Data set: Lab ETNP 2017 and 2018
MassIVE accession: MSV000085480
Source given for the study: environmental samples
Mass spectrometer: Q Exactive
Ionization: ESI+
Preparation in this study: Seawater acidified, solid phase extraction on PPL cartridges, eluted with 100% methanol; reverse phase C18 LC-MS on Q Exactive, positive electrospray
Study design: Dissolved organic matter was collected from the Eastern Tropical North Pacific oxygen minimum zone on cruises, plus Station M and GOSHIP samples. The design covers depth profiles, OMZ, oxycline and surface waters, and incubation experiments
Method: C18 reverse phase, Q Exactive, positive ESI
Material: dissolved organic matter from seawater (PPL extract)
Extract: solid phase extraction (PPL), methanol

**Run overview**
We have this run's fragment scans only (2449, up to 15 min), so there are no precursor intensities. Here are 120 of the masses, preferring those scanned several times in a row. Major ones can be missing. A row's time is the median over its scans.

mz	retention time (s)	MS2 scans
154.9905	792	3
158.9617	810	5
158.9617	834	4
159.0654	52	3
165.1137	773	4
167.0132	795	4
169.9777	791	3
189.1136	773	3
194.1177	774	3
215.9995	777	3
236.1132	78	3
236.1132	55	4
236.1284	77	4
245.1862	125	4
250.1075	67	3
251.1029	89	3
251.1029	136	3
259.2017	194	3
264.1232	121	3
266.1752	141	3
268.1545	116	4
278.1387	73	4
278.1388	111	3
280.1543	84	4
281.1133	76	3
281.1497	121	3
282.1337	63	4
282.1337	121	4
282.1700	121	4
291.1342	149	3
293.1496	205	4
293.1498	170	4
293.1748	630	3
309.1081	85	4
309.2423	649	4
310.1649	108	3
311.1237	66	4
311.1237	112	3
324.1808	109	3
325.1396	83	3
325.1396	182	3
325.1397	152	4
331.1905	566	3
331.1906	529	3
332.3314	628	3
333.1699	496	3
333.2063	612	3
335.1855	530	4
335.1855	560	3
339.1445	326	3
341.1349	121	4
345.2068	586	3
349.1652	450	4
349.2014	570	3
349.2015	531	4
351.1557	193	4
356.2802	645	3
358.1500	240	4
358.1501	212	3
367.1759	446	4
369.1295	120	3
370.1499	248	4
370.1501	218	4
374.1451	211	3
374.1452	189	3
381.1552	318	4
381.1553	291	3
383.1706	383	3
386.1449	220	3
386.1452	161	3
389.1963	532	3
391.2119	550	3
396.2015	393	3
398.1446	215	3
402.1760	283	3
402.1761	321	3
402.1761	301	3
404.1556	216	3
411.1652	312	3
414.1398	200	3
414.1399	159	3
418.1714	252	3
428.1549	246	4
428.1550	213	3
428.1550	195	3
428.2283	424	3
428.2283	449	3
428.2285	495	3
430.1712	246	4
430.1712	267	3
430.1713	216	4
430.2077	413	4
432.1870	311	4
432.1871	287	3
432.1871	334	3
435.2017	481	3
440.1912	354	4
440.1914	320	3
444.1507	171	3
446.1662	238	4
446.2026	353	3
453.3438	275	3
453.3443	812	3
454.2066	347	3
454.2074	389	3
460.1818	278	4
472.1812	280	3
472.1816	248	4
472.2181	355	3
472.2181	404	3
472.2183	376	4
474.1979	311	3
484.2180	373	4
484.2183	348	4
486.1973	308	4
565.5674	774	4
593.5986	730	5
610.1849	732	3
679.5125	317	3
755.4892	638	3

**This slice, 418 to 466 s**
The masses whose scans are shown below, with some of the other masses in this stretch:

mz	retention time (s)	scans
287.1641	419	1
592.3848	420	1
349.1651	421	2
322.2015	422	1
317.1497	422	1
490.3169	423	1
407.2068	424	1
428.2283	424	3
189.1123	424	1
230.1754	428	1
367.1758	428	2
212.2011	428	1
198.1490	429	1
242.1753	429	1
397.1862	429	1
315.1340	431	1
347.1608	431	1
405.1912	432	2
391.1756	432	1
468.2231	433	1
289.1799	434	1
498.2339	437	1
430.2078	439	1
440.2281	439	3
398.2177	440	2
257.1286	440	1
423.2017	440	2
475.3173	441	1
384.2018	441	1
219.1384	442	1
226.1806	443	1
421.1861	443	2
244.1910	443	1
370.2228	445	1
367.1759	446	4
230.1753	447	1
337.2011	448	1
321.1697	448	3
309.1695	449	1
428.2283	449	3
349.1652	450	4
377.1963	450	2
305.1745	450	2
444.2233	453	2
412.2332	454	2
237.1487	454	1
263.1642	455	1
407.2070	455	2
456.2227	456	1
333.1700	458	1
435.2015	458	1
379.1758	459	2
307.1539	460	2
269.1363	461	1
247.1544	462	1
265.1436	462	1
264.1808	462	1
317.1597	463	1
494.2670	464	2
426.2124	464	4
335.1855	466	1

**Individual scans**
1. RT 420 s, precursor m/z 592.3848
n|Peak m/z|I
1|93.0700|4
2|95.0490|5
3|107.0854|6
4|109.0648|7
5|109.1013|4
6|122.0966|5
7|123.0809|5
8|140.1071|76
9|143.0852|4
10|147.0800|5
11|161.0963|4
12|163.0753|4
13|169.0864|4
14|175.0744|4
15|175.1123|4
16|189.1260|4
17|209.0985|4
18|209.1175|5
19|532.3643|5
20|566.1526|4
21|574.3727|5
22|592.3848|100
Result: Ion formula probably C33H54NO8+. Confidence 0.54.
Fragment ions: 93.0700: C7H9+ | 95.0490: C6H7O+ | 107.0854: C8H11+ | 109.0648: C7H9O+ | 109.1013: C8H13+ | 122.0966: C8H12N+ | 123.0809: C8H11O+ | 140.1071: C8H14NO+ | 143.0852: C11H11+ | 147.0800: C10H11O+ | 161.0963: C11H13O+ | 163.0753: C10H11O2+ | 169.0864: C9H13O3+ | 175.1123: C12H15O+ | 209.1175: C12H17O3+ | 532.3643: C31H50NO6+ loss of C2H4O2 | 574.3727: C33H52NO7+ loss of H2O | 592.3848: C33H54NO8+ precursor

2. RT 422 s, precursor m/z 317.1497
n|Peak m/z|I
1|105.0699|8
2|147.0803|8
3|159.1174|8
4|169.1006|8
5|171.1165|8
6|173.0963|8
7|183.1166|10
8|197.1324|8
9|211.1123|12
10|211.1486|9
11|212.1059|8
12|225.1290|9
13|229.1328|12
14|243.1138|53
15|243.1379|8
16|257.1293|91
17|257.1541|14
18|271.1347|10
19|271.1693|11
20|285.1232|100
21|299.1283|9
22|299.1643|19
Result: Likely formula C17H20N2O4 ([M+H]+, ion C17H21N2O4+). Confidence 0.80.
Fragment ions: 105.0699: C8H9+ | 147.0803: C10H11O+ | 159.1174: C12H15+ | 169.1006: C13H13+ | 171.1165: C13H15+ | 173.0963: C12H13O+ | 183.1166: C14H15+ | 197.1324: C15H17+ | 211.1123: C15H15O+ | 211.1486: C16H19+ | 229.1328: C14H17N2O+ loss of C3H4O3 | 243.1138: C14H15N2O2+ loss of C3H6O2 | 243.1379: C16H19O2+ loss of CH2N2O2 | 257.1293: C15H17N2O2+ loss of C2H4O2 | 285.1232: C16H17N2O3+ loss of CH4O

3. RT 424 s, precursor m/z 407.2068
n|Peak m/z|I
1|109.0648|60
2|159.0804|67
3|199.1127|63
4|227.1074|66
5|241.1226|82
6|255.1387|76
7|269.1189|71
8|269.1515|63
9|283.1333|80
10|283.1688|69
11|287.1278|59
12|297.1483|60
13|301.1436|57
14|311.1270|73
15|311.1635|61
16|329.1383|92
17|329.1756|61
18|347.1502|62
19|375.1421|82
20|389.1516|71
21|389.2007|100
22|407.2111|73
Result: Likely formula C22H30O7 ([M+H]+, ion C22H31O7+). Confidence 0.92.
Fragment ions: 109.0648: C7H9O+ | 159.0804: C11H11O+ | 199.1127: C14H15O+ | 227.1074: C15H15O2+ | 241.1226: C16H17O2+ | 255.1387: C17H19O2+ | 283.1688: C19H23O2+ | 287.1278: C17H19O4+ | 297.1483: C19H21O3+ | 301.1436: C18H21O4+ | 311.1270: C19H19O4+ | 311.1635: C20H23O3+ | 329.1383: C19H21O5+ | 329.1756: C20H25O4+ loss of C2H6O3 | 347.1502: C19H23O6+ loss of C3H8O | 407.2111: C22H31O7+ precursor

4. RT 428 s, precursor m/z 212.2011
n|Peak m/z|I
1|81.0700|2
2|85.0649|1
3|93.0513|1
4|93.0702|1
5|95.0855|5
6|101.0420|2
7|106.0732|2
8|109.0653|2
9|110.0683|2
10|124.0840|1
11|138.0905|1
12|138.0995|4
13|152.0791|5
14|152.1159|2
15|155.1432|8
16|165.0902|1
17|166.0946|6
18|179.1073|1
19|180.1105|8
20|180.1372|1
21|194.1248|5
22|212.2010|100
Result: Ion formula probably C13H26NO+.

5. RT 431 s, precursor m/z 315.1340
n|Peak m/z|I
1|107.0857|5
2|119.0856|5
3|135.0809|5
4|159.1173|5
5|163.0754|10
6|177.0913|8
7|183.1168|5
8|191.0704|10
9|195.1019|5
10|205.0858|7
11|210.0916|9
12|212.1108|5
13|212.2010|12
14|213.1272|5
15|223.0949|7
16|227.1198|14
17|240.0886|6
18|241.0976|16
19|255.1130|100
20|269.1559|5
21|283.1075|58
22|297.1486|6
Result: Likely formula C17H18N2O4 ([M+H]+, ion C17H19N2O4+). Confidence 0.76.
Fragment ions: 107.0857: C8H11+ | 119.0856: C9H11+ | 135.0809: C9H11O+ | 159.1173: C12H15+ | 163.0754: C10H11O2+ | 177.0913: C11H13O2+ | 183.1168: C14H15+ | 191.0704: C11H11O3+ | 195.1019: C11H15O3+ | 205.0858: C12H13O3+ | 210.0916: C14H12NO+ | 213.1272: C15H17O+ | 241.0976: C14H13N2O2+ loss of C3H6O2 | 255.1130: C15H15N2O2+ loss of C2H4O2 | 283.1075: C16H15N2O3+ loss of CH4O

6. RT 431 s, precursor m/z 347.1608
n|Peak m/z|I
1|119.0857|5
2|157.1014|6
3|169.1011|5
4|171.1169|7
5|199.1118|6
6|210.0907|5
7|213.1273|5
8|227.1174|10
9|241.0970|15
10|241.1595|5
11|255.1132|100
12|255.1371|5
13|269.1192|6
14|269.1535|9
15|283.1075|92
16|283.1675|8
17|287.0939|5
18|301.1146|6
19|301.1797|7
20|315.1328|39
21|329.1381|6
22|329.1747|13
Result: Likely formula C18H22N2O5 ([M+H]+, ion C18H23N2O5+). Confidence 0.90.
Fragment ions: 119.0857: C9H11+ | 157.1014: C12H13+ | 169.1011: C13H13+ | 171.1169: C13H15+ | 199.1118: C14H15O+ | 210.0907: C14H12NO+ | 213.1273: C15H17O+ | 227.1174: C14H15N2O+ | 241.0970: C14H13N2O2+ | 241.1595: C17H21O+ | 255.1132: C15H15N2O2+ loss of C3H8O3 | 255.1371: C17H19O2+ loss of CH4N2O3 | 283.1075: C16H15N2O3+ | 315.1328: C17H19N2O4+ loss of CH4O

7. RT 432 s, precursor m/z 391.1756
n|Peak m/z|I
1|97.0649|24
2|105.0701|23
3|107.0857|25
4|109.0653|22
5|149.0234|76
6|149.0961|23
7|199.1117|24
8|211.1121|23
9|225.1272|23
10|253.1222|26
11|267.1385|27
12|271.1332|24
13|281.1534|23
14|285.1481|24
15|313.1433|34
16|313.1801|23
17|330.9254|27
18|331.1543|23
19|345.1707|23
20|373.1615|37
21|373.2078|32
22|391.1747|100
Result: Likely formula C21H26O7 ([M+H]+, ion C21H27O7+). Confidence 0.77.
Fragment ions: 97.0649: C6H9O+ | 105.0701: C8H9+ | 107.0857: C8H11+ | 109.0653: C7H9O+ | 149.0234: C8H5O3+ | 149.0961: C10H13O+ | 199.1117: C14H15O+ | 211.1121: C15H15O+ | 225.1272: C16H17O+ | 253.1222: C17H17O2+ | 267.1385: C18H19O2+ | 271.1332: C17H19O3+ | 281.1534: C19H21O2+ | 285.1481: C18H21O3+ | 313.1433: C19H21O4+ loss of C2H6O3 | 313.1801: C20H25O3+ loss of CH2O4 | 331.1543: C19H23O5+ loss of C2H4O2 | 345.1707: C20H25O5+ loss of CH2O2 | 391.1747: C21H27O7+ precursor

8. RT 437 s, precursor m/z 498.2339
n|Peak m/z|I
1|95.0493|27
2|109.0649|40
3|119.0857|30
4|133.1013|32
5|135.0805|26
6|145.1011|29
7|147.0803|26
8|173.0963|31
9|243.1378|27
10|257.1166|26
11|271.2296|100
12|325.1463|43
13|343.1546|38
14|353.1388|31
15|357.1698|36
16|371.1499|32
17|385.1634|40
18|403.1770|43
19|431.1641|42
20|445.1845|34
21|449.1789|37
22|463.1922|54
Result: Ion formula probably C24H36NO10+. Confidence 0.81.
Fragment ions: 95.0493: C6H7O+ | 109.0649: C7H9O+ | 119.0857: C9H11+ | 133.1013: C10H13+ | 135.0805: C9H11O+ | 145.1011: C11H13+ | 147.0803: C10H11O+ | 173.0963: C12H13O+ | 243.1378: C16H19O2+ | 257.1166: C16H17O3+ | 271.2296: C19H29N+• | 353.1388: C21H21O5+ | 357.1698: C21H25O5+ | 371.1499: C21H23O6+ | 385.1634: C22H25O6+ | 403.1770: C22H27O7+ | 445.1845: C24H29O8+ loss of 2 H2O + NH3

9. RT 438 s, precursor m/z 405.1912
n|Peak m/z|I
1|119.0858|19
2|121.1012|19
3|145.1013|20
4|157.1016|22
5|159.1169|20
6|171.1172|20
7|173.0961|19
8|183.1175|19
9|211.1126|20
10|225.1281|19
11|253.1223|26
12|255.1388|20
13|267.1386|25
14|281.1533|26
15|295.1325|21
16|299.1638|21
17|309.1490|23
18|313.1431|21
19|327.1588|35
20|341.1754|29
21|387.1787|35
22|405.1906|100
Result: Likely formula C22H28O7 ([M+H]+, ion C22H29O7+). Confidence 0.83.
Fragment ions: 119.0858: C9H11+ | 121.1012: C9H13+ | 145.1013: C11H13+ | 157.1016: C12H13+ | 159.1169: C12H15+ | 171.1172: C13H15+ | 173.0961: C12H13O+ | 183.1175: C14H15+ | 211.1126: C15H15O+ | 225.1281: C16H17O+ | 253.1223: C17H17O2+ | 255.1388: C17H19O2+ | 267.1386: C18H19O2+ | 281.1533: C19H21O2+ | 295.1325: C19H19O3+ | 299.1638: C19H23O3+ | 309.1490: C20H21O3+ | 313.1431: C19H21O4+ loss of C3H8O3 | 327.1588: C20H23O4+ loss of C2H6O3 | 341.1754: C21H25O4+ loss of CH2O2 + H2O | 405.1906: C22H29O7+ precursor

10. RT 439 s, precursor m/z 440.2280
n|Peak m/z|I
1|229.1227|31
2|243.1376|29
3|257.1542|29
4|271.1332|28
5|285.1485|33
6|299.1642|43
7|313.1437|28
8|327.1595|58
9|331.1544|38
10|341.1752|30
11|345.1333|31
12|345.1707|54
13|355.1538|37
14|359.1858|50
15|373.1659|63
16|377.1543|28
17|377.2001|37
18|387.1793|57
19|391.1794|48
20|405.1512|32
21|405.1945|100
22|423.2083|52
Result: Likely formula C22H30O8 ([M+NH4]+, ion C22H34NO8+). Confidence 0.94.
Fragment ions: 229.1227: C15H17O2+ | 243.1376: C16H19O2+ | 257.1542: C17H21O2+ | 299.1642: C19H23O3+ | 313.1437: C19H21O4+ | 327.1595: C20H23O4+ | 331.1544: C19H23O5+ | 341.1752: C21H25O4+ | 345.1333: C19H21O6+ | 345.1707: C20H25O5+ | 355.1538: C21H23O5+ | 359.1858: C21H27O5+ | 373.1659: C21H25O6+ | 387.1793: C22H27O6+ loss of 2 H2O + NH3

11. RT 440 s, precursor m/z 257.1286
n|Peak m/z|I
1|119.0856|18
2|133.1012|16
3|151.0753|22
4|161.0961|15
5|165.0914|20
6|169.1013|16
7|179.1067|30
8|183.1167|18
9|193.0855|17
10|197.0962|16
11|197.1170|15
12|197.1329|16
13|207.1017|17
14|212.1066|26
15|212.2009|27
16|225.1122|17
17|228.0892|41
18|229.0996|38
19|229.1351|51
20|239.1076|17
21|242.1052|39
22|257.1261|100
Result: Precursor loses CH3NO to 212.1066. By mass alone: 169.1013 C13H13+, 133.1012 C10H13+, 119.0856 C9H11+. Formula: undetermined. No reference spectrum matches.

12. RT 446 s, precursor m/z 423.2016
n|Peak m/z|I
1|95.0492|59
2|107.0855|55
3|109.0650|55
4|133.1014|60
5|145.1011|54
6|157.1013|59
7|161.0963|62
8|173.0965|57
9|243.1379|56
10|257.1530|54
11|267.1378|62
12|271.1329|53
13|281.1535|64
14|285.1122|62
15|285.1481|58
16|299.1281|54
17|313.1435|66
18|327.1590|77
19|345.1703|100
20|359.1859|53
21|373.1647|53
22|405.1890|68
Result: Likely formula C22H30O8 ([M+H]+, ion C22H31O8+). Confidence 0.89.
Fragment ions: 95.0492: C6H7O+ | 107.0855: C8H11+ | 109.0650: C7H9O+ | 133.1014: C10H13+ | 145.1011: C11H13+ | 157.1013: C12H13+ | 161.0963: C11H13O+ | 173.0965: C12H13O+ | 243.1379: C16H19O2+ | 257.1530: C17H21O2+ | 271.1329: C17H19O3+ | 281.1535: C19H21O2+ | 285.1481: C18H21O3+ | 313.1435: C19H21O4+ | 327.1590: C20H23O4+ | 345.1703: C20H25O5+ loss of C2H6O3 | 359.1859: C21H27O5+ loss of CH2O2 + H2O | 373.1647: C21H25O6+

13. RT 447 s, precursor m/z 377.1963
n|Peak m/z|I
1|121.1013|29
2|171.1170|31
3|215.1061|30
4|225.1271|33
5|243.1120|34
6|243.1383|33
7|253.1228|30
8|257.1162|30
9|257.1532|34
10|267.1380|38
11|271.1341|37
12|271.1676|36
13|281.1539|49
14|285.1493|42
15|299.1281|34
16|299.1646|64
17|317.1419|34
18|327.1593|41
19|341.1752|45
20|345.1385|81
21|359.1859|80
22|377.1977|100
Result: Likely formula C21H28O6 ([M+H]+, ion C21H29O6+). Confidence 0.89.
Structure candidates for C21H28O6 [M+H]+, most likely first: picrasin B, COC1=C(C)C2CC(=O)OC3CC4C(C)CC(O)C(=O)C4(C)C(C1=O)C32C (21%) | 12alpha-Hydroxy-13,18-dehydroparain, C=C1C(O)C(O)C2C3(C)C(=O)C(OC)=CC(C)C3CC3OC(=O)CC1C32C (13%) | something else (66%)
Fragment ions: 121.1013: C9H13+ | 171.1170: C13H15+ | 215.1061: C14H15O2+ | 225.1271: C16H17O+ | 243.1383: C16H19O2+ | 257.1162: C16H17O3+ | 257.1532: C17H21O2+ | 267.1380: C18H19O2+ | 271.1341: C17H19O3+ | 281.1539: C19H21O2+ | 285.1493: C18H21O3+ loss of C3H8O3 | 299.1281: C18H19O4+ | 299.1646: C19H23O3+ loss of C2H6O3 | 327.1593: C20H23O4+ | 341.1752: C21H25O4+ loss of 2 H2O | 359.1859: C21H27O5+ loss of H2O | 377.1977: C21H29O6+ precursor

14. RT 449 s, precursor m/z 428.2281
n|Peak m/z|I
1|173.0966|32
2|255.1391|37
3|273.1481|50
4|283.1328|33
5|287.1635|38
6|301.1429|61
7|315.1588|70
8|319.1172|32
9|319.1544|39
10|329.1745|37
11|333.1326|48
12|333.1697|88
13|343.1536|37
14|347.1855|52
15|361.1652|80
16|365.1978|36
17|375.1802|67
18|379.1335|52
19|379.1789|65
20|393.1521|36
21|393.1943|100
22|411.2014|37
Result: Likely formula C21H30O8 ([M+NH4]+, ion C21H34NO8+). Confidence 0.93.
Fragment ions: 173.0966: C12H13O+ | 283.1328: C18H19O3+ | 287.1635: C18H23O3+ | 301.1429: C18H21O4+ | 315.1588: C19H23O4+ | 319.1544: C18H23O5+ | 329.1745: C20H25O4+ | 333.1326: C18H21O6+ | 333.1697: C19H25O5+ | 343.1536: C20H23O5+ | 347.1855: C20H27O5+ | 361.1652: C20H25O6+ | 375.1802: C21H27O6+ loss of 2 H2O + NH3 | 411.2014: C21H31O8+ loss of NH3

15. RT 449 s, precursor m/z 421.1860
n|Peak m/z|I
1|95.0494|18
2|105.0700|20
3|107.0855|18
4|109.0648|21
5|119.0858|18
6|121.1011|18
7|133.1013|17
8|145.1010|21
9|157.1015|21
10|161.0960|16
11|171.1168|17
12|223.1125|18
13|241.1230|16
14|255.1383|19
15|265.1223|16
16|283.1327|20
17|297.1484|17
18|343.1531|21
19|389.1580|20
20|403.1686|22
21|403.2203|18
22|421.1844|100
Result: Ion formula probably C22H29O8+. Confidence 0.81.
Structure candidates for C22H28O8 [M+H]+, most likely first: Eupacunoxin, C=C1C(=O)OC2C=C(C)C(OC(C)=O)CC(O)C(C)=CC(OC(=O)C3(C)OC3C)C12 (10%) | something else (90%)
Fragment ions: 95.0494: C6H7O+ | 105.0700: C8H9+ | 107.0855: C8H11+ | 109.0648: C7H9O+ | 119.0858: C9H11+ | 121.1011: C9H13+ | 133.1013: C10H13+ | 145.1010: C11H13+ | 157.1015: C12H13+ | 161.0960: C11H13O+ | 171.1168: C13H15+ | 223.1125: C16H15O+ | 241.1230: C16H17O2+ | 255.1383: C17H19O2+ | 283.1327: C18H19O3+ | 297.1484: C19H21O3+ | 343.1531: C20H23O5+ loss of C2H6O3 | 389.1580: C21H25O7+ loss of CH4O | 421.1844: C22H29O8+ precursor

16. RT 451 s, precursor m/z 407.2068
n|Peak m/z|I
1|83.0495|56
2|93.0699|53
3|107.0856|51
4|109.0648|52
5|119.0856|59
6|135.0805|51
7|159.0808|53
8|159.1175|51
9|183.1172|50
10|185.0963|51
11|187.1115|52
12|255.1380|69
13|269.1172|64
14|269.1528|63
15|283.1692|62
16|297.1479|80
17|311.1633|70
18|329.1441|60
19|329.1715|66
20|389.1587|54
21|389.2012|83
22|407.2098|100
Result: Ion formula probably C22H31O7+. Confidence 0.81.
Fragment ions: 83.0495: C5H7O+ | 93.0699: C7H9+ | 107.0856: C8H11+ | 109.0648: C7H9O+ | 119.0856: C9H11+ | 135.0805: C9H11O+ | 159.0808: C11H11O+ | 159.1175: C12H15+ | 183.1172: C14H15+ | 185.0963: C13H13O+ | 187.1115: C13H15O+ | 255.1380: C17H19O2+ | 269.1528: C18H21O2+ | 283.1692: C19H23O2+ | 297.1479: C19H21O3+ | 311.1633: C20H23O3+ | 407.2098: C22H31O7+ precursor

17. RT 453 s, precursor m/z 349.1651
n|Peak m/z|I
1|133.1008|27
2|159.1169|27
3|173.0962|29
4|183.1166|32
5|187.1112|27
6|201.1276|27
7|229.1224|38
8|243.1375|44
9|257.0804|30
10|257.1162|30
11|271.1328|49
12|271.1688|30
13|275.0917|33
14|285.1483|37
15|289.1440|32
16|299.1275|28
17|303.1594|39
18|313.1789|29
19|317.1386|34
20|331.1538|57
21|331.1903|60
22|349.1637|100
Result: Composition C19H25O6+; not identified further. Confidence 1.00.
Fragment ions: 133.1008: C10H13+ | 159.1169: C12H15+ | 173.0962: C12H13O+ | 183.1166: C14H15+ | 187.1112: C13H15O+ | 201.1276: C14H17O+ | 229.1224: C15H17O2+ | 243.1375: C16H19O2+ | 271.1328: C17H19O3+ loss of C2H6O3 | 271.1688: C18H23O2+ loss of CH2O4 | 275.0917: C15H15O5+ loss of C4H10O | 285.1483: C18H21O3+ loss of CH2O2 + H2O | 289.1440: C17H21O4+ loss of C2H4O2 | 299.1275: C18H19O4+ | 303.1594: C18H23O4+ loss of CH2O2 | 317.1386: C18H21O5+ loss of CH4O | 331.1538: C19H23O5+ loss of H2O | 349.1637: C19H25O6+ precursor

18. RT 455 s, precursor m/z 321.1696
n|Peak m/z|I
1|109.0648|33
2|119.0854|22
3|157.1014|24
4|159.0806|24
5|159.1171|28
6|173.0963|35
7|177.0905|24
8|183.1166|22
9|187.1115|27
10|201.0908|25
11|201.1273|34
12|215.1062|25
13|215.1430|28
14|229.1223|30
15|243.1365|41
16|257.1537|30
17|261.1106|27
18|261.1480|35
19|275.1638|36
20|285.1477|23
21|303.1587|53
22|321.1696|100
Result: Likely formula C18H24O5 ([M+H]+, ion C18H25O5+). Confidence 0.84.
Fragment ions: 109.0648: C7H9O+ | 119.0854: C9H11+ | 157.1014: C12H13+ | 159.0806: C11H11O+ | 159.1171: C12H15+ | 173.0963: C12H13O+ | 177.0905: C11H13O2+ | 183.1166: C14H15+ | 187.1115: C13H15O+ | 201.0908: C13H13O2+ | 201.1273: C14H17O+ | 215.1062: C14H15O2+ | 215.1430: C15H19O+ | 229.1223: C15H17O2+ loss of C3H8O3 | 257.1537: C17H21O2+ loss of CH2O2 + H2O | 261.1480: C16H21O3+ loss of C2H4O2 | 275.1638: C17H23O3+ loss of CH2O2 | 285.1477: C18H21O3+ loss of 2 H2O | 303.1587: C18H23O4+ loss of H2O | 321.1696: C18H25O5+ precursor

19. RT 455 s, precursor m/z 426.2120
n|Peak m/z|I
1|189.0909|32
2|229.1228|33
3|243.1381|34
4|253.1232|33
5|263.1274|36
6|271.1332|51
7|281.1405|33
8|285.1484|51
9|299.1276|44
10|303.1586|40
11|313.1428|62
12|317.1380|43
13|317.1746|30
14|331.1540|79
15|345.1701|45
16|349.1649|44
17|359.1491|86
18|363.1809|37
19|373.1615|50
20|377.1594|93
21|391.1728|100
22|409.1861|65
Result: Composition C21H32NO8+; not identified further. Confidence 1.00.
Fragment ions: 189.0909: C12H13O2+ | 229.1228: C15H17O2+ | 243.1381: C16H19O2+ | 263.1274: C15H19O4+ | 281.1405: C18H19NO2+• | 285.1484: C18H21O3+ | 299.1276: C18H19O4+ | 303.1586: C18H23O4+ | 313.1428: C19H21O4+ | 317.1380: C18H21O5+ | 317.1746: C19H25O4+ | 331.1540: C19H23O5+ | 345.1701: C20H25O5+ | 349.1649: C19H25O6+ loss of C2H7NO2 | 359.1491: C20H23O6+ | 363.1809: C20H27O6+ loss of CH5NO2 | 377.1594: C20H25O7+ | 409.1861: C21H29O8+ loss of NH3

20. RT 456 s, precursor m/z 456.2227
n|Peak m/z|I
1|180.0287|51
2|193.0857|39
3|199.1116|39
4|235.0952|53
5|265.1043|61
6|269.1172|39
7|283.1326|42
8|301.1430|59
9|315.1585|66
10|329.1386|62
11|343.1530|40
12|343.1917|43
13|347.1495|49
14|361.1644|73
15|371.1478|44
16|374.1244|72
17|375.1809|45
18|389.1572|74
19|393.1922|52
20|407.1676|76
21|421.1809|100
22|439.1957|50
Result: Composition C22H34NO9+; not identified further. Confidence 0.99.
Fragment ions: 180.0287: C8H6NO4+ | 193.0857: C11H13O3+ | 199.1116: C14H15O+ | 315.1585: C19H23O4+ | 329.1386: C19H21O5+ | 343.1530: C20H23O5+ | 343.1917: C21H27O4+ | 347.1495: C19H23O6+ | 361.1644: C20H25O6+ | 371.1478: C21H23O6+ | 375.1809: C21H27O6+ | 393.1922: C21H29O7+ loss of CH5NO2 | 439.1957: C22H31O9+ loss of NH3

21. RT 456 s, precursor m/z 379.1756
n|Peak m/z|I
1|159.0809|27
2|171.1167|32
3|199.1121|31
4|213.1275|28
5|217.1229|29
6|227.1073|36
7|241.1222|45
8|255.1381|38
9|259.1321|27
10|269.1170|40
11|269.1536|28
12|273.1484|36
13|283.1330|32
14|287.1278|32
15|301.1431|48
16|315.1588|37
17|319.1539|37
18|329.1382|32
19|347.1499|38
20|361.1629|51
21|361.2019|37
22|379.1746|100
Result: Likely formula C20H26O7 ([M+H]+, ion C20H27O7+). Confidence 0.88.
Fragment ions: 159.0809: C11H11O+ | 171.1167: C13H15+ | 199.1121: C14H15O+ | 213.1275: C15H17O+ | 217.1229: C14H17O2+ | 227.1073: C15H15O2+ | 241.1222: C16H17O2+ | 255.1381: C17H19O2+ | 259.1321: C16H19O3+ | 269.1170: C17H17O3+ | 269.1536: C18H21O2+ | 273.1484: C17H21O3+ | 283.1330: C18H19O3+ | 287.1278: C17H19O4+ loss of C3H8O3 | 301.1431: C18H21O4+ loss of C2H6O3 | 315.1588: C19H23O4+ loss of CH2O2 + H2O | 319.1539: C18H23O5+ loss of C2H4O2 | 329.1382: C19H21O5+ | 347.1499: C19H23O6+ loss of CH4O | 379.1746: C20H27O7+ precursor

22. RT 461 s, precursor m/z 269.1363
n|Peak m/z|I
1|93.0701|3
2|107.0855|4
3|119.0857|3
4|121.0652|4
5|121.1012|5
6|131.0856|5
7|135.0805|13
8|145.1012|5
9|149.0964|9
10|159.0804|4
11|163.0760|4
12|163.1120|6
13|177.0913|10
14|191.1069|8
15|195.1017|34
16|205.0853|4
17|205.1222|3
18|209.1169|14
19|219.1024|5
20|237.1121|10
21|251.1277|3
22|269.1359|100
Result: Tentatively dimethyl 2-hydroxydecanedioate, COC(=O)CCCCCCCC(O)C(=O)OC or a related isomer (C12H22O5, [M+Na]+). Another ion of the same compound would help confirm this. Confidence 0.51.
Fragment ions: 93.0701: C7H9+ | 107.0855: C8H11+ | 119.0857: C9H11+ | 121.0652: C8H9O+ | 121.1012: C9H13+ | 131.0856: C10H11+ | 135.0805: C9H11O+ | 145.1012: C11H13+ | 149.0964: C10H13O+ | 159.0804: C11H11O+ | 163.0760: C10H11O2+ | 163.1120: C11H15O+ | 177.0913: C11H13O2+ | 191.1069: C12H15O2+ | 195.1017: C11H15O3+ | 209.1169: C12H17O3+ | 269.1359: C12H22NaO5+ precursor

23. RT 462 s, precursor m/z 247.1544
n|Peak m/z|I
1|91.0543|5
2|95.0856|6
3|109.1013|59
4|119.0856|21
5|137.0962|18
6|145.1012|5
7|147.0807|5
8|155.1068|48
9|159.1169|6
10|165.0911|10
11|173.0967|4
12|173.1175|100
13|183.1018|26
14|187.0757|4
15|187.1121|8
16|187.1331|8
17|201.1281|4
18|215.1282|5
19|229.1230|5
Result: Comes out with scan 22, and the two masses fit one molecule, C12H22O5, as [M+Na]+ there and [M+H]+ here. Tentatively dimethyl 2-hydroxydecanedioate, COC(=O)CCCCCCCC(O)C(=O)OC or a related isomer (C12H22O5, [M+H]+). Confidence 0.51.
Structure candidates for C12H22O5 [M+H]+, most likely first: dimethyl 2-hydroxydecanedioate, COC(=O)CCCCCCCC(O)C(=O)OC (35%) | something else (65%)
Fragment ions: 91.0543: C7H7+ | 95.0856: C7H11+ | 109.1013: C8H13+ | 119.0856: C9H11+ | 137.0962: C9H13O+ | 145.1012: C11H13+ | 147.0807: C10H11O+ | 155.1068: C9H15O2+ loss of C3H8O3 | 165.0911: C10H13O2+ | 173.1175: C9H17O3+ loss of C3H6O2 | 183.1018: C10H15O3+ | 187.1331: C10H19O3+ loss of C2H4O2 | 215.1282: C11H19O4+ loss of CH4O

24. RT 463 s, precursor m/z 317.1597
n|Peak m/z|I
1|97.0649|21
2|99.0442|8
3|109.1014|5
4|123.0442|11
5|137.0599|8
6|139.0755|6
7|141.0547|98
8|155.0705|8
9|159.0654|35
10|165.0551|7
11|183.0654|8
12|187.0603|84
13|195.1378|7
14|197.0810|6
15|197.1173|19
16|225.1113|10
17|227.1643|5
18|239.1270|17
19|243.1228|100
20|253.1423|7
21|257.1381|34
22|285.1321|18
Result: Likely formula C15H24O7 ([M+H]+, ion C15H25O7+). Confidence 0.90.
Fragment ions: 97.0649: C6H9O+ | 99.0442: C5H7O2+ | 109.1014: C8H13+ | 123.0442: C7H7O2+ | 137.0599: C8H9O2+ | 139.0755: C8H11O2+ | 141.0547: C7H9O3+ | 155.0705: C8H11O3+ | 159.0654: C7H11O4+ | 165.0551: C9H9O3+ | 183.0654: C9H11O4+ | 187.0603: C8H11O5+ | 195.1378: C12H19O2+ | 197.0810: C10H13O4+ | 197.1173: C11H17O3+ | 225.1113: C12H17O4+ loss of C3H8O3 | 227.1643: C13H23O3+ loss of C2H2O4 | 239.1270: C13H19O4+ loss of C2H6O3 | 243.1228: C12H19O5+ loss of C3H6O2 | 257.1381: C13H21O5+ loss of C2H4O2

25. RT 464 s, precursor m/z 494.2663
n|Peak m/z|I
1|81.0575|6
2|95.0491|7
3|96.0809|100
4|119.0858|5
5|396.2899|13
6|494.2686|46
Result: Precursor loses H3PO4 to 396.2899. Formula candidates: C26H41NO6P+ 0.79. Top candidate: [M+H]+ of C26H40NO6P. Under C26H41NO6P+: peaks explained: 396.2899 C26H38NO2+, 119.0858 C9H11+, 96.0809 C6H10N+, 95.0491 C6H7O+. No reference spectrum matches.

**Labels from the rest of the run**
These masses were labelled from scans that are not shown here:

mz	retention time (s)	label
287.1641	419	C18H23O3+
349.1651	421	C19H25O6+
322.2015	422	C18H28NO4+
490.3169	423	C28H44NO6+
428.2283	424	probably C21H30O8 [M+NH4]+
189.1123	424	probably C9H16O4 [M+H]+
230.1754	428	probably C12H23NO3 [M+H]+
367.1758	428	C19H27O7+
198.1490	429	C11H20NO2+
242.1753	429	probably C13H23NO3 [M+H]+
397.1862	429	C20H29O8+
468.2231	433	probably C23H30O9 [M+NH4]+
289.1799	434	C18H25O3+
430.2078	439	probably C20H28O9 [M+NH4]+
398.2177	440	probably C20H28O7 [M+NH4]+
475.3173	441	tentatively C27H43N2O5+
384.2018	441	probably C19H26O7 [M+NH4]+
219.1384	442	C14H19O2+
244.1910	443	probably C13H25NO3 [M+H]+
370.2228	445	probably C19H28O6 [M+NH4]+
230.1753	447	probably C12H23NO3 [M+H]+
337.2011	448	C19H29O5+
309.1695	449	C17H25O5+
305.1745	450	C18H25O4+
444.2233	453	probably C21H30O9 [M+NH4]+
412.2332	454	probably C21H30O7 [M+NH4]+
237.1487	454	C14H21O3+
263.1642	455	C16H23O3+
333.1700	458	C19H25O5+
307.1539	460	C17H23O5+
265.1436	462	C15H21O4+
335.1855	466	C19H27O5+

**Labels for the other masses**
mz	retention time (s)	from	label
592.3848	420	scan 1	tentatively C33H54NO8+
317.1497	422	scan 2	probably C17H20N2O4 [M+H]+
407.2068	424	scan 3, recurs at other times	probably C22H30O7 [M+H]+ (perhaps background, or a peak's tail)
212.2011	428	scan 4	tentatively C13H26NO+
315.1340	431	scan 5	probably C17H18N2O4 [M+H]+
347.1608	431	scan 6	probably C18H22N2O5 [M+H]+
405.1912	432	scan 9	probably C22H28O7 [M+H]+
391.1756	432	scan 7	probably C21H26O7 [M+H]+
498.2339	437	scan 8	tentatively C24H36NO10+
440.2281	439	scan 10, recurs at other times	probably C22H30O8 [M+NH4]+ (perhaps background, or a peak's tail)
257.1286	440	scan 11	not assigned
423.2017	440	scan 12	probably C22H30O8 [M+H]+
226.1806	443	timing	probably [M+H-H2O]+ of the molecule that gives 244.1910 (C13H25NO3)
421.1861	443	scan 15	tentatively C22H29O8+
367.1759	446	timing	probably [M+H]+ of the molecule that gives 384.2018 (C19H26O7)
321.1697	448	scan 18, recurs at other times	probably C18H24O5 [M+H]+ (perhaps background, or a peak's tail)
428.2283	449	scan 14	probably C21H30O8 [M+NH4]+
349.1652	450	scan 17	C19H25O6+
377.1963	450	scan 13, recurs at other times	probably C21H28O6 [M+H]+ (perhaps background, or a peak's tail)
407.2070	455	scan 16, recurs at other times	tentatively C22H31O7+ (perhaps background, or a peak's tail)
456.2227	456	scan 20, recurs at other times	C22H34NO9+ (perhaps background, or a peak's tail)
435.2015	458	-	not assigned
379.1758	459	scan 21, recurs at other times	probably C20H26O7 [M+H]+ (perhaps background, or a peak's tail)
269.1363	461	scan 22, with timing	probably [M+Na]+ of the molecule that gives 247.1544 (tentatively dimethyl 2-hydroxydecanedioate or an isomer)
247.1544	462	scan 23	tentatively dimethyl 2-hydroxydecanedioate or an isomer, C12H22O5 [M+H]+
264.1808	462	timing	probably [M+NH4]+ of the molecule that gives 247.1544 (tentatively dimethyl 2-hydroxydecanedioate or an isomer)
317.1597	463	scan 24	probably C15H24O7 [M+H]+
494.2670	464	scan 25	not assigned
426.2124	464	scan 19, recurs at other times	C21H32NO8+ (perhaps background, or a peak's tail)

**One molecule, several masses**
- At 441 s, 2 masses probably come from one molecule, C19H26O7: 384.2018 [M+NH4]+ and 367.1759 [M+H]+.
- At 443 s, 2 masses probably come from one molecule, C13H25NO3: 244.1910 [M+H]+ and 226.1806 [M+H-H2O]+.
- At 462 s, 3 masses probably come from one molecule, tentatively dimethyl 2-hydroxydecanedioate or an isomer (C12H22O5): 247.1544 [M+H]+, 269.1363 [M+Na]+ and 264.1808 [M+NH4]+.